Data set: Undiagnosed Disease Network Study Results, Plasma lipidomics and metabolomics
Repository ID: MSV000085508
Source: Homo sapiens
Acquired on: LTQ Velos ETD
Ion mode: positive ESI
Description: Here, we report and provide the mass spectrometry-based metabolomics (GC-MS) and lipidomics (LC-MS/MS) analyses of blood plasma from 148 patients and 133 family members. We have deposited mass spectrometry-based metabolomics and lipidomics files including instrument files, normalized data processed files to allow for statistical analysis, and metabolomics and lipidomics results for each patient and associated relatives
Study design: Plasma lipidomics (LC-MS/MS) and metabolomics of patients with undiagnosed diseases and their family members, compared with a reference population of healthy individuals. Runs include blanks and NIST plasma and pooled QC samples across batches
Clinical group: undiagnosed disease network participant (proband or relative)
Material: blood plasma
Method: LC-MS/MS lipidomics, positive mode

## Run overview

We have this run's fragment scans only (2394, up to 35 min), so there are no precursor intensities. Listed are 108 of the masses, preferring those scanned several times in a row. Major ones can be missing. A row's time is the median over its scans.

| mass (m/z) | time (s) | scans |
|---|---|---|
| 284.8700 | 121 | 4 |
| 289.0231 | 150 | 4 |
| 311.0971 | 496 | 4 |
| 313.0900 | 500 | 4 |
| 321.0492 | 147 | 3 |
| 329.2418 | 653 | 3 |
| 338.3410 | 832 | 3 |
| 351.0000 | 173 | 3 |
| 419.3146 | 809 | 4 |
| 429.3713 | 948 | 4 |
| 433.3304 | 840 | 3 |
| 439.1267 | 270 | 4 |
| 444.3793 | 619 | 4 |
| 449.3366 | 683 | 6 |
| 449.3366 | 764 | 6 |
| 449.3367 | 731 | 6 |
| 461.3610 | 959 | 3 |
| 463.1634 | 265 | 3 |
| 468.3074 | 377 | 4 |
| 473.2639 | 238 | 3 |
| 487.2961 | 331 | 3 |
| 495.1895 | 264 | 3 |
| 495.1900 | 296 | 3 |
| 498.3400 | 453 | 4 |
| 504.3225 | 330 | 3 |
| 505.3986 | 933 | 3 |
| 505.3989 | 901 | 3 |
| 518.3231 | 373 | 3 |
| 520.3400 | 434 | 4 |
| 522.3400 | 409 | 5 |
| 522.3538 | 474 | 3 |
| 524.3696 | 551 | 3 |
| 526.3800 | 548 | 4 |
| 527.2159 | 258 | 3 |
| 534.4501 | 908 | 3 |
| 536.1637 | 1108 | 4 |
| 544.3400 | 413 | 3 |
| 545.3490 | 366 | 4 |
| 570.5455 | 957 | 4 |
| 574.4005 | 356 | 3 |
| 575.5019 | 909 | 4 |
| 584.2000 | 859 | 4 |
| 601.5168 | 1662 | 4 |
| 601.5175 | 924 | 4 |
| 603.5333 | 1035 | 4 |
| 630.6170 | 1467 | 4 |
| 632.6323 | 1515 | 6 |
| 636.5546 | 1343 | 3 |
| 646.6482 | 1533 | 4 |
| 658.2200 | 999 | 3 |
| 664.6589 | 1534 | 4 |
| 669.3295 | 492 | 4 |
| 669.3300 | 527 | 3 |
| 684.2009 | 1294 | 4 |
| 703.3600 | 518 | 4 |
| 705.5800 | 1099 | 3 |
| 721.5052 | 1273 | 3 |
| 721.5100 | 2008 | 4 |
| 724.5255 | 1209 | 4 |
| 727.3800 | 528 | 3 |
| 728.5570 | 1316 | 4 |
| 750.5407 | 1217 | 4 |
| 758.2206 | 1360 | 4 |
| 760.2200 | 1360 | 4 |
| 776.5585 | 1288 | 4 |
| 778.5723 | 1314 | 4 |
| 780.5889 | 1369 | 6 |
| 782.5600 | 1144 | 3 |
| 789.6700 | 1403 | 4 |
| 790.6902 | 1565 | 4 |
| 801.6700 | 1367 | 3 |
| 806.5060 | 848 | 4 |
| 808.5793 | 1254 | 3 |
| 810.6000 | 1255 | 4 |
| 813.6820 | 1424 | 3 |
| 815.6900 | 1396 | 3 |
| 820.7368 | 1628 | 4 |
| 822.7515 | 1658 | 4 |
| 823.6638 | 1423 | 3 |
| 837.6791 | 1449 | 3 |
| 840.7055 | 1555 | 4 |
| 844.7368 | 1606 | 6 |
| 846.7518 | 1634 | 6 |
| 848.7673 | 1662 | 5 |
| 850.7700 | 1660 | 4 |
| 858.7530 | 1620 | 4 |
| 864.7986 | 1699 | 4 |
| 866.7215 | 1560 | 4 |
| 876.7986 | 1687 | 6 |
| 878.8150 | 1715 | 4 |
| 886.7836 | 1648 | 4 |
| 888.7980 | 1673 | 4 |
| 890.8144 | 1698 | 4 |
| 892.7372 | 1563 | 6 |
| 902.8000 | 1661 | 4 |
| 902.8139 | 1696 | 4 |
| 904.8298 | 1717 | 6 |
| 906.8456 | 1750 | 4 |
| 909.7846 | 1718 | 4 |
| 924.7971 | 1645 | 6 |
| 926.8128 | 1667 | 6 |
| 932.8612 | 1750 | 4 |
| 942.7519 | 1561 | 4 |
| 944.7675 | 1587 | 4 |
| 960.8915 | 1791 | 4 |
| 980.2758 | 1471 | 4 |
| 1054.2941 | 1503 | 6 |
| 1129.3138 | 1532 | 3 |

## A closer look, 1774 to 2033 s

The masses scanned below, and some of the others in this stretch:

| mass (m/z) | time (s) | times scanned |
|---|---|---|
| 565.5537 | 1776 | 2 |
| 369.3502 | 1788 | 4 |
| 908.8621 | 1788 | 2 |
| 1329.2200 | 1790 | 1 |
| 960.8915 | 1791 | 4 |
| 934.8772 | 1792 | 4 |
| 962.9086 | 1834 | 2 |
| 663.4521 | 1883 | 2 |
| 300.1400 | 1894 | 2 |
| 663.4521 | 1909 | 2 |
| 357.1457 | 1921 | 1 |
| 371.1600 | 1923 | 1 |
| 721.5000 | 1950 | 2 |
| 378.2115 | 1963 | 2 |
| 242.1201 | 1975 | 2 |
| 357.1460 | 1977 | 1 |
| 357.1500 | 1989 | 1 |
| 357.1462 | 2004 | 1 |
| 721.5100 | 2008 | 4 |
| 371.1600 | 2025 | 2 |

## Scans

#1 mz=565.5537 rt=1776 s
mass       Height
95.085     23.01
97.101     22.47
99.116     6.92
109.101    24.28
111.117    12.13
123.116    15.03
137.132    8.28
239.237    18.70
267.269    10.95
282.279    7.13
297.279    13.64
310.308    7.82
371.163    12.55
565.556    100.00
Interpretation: Ranked ion formulas (unconfirmed): C37H73O3+, score 0.73. Top candidate: [M+H]+ of C37H72O3. Assuming C37H73O3+: fragment formulas: 297.279 C19H37O2+, 267.269 C18H35O+, 239.237 C16H31O+, 137.132 C10H17+, 123.116 C9H15+, 111.117 C8H15+, 109.101 C8H13+, 99.116 C7H15+, 97.101 C7H13+, 95.085 C7H11+.

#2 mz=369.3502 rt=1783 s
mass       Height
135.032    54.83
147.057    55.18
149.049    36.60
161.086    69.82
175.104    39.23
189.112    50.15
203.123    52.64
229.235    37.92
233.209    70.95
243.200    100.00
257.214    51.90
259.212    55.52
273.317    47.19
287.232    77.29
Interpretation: The ion is C27H45+. This scan alone may not settle the call. Some main peaks are unassigned, so the spectrum may be mixed.

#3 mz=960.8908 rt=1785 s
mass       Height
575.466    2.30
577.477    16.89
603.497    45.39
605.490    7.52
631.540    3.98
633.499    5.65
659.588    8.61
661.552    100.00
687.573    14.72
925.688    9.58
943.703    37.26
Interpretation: The ion is C61H118NO6+. This scan alone may not settle the call. Some main peaks are unassigned, so the spectrum may be mixed.

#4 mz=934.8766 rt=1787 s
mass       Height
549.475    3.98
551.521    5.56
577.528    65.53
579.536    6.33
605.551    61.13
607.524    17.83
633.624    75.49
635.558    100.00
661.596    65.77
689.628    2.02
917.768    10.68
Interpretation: The ion is C59H116NO6+. This scan alone may not settle the call.

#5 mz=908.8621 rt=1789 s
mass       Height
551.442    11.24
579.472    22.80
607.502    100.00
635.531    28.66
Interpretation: The ion is C57H114NO6+. Some main peaks are unassigned, so the spectrum may be mixed.

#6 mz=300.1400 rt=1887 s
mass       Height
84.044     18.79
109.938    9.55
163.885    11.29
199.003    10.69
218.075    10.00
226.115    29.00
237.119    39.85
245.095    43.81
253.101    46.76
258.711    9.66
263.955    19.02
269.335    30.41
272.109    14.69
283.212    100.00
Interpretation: Neutral losses: C2H4 to 272.109. Fragments with one fitting formula: 84.044 C4H6NO+. Often a marker: 84.044 (glutamate or glutamine fragment); isomers are possible.

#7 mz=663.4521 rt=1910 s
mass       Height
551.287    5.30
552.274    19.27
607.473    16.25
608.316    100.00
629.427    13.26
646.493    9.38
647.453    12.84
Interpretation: The ion is C42H64O4P+. This scan alone may not settle the call. Some main peaks are unassigned, so the spectrum may be mixed.

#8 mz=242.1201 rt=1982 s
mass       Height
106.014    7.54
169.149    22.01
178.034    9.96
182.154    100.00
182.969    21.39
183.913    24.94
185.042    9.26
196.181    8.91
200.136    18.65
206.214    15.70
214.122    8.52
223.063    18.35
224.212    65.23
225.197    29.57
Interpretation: Tentative composition C12H20NO2S+. Some main peaks are unassigned, so the spectrum may be mixed.

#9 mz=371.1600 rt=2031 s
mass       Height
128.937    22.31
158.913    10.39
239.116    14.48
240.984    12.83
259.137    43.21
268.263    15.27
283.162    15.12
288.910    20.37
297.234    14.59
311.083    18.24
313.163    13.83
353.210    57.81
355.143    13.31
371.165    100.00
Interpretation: Unassigned.

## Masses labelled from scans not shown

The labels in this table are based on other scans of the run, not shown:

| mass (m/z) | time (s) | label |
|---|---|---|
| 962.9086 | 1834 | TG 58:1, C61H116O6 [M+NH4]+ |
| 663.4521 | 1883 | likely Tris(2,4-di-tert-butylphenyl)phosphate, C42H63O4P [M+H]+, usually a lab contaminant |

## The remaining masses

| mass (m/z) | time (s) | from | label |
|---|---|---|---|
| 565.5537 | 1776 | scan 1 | unassigned |
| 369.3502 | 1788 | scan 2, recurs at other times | probably C27H45+ (the spectrum may be mixed) (perhaps background, or a peak's tail) |
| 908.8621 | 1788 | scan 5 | probably C57H114NO6+ (the spectrum may be mixed) |
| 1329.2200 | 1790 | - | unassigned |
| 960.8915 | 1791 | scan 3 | probably C61H118NO6+ (the spectrum may be mixed) |
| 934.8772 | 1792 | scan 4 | probably C59H116NO6+ |
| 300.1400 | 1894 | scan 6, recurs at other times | unassigned (perhaps background, or a peak's tail) |
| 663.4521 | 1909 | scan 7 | probably C42H64O4P+ (the spectrum may be mixed) |
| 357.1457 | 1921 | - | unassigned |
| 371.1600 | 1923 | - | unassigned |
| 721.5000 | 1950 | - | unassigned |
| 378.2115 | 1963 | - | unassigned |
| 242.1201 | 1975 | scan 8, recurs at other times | tentatively C12H20NO2S+ (the spectrum may be mixed) (perhaps background, or a peak's tail) |
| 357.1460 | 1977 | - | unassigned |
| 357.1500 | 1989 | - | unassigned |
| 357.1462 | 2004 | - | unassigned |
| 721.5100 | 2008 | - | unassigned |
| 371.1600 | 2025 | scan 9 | unassigned |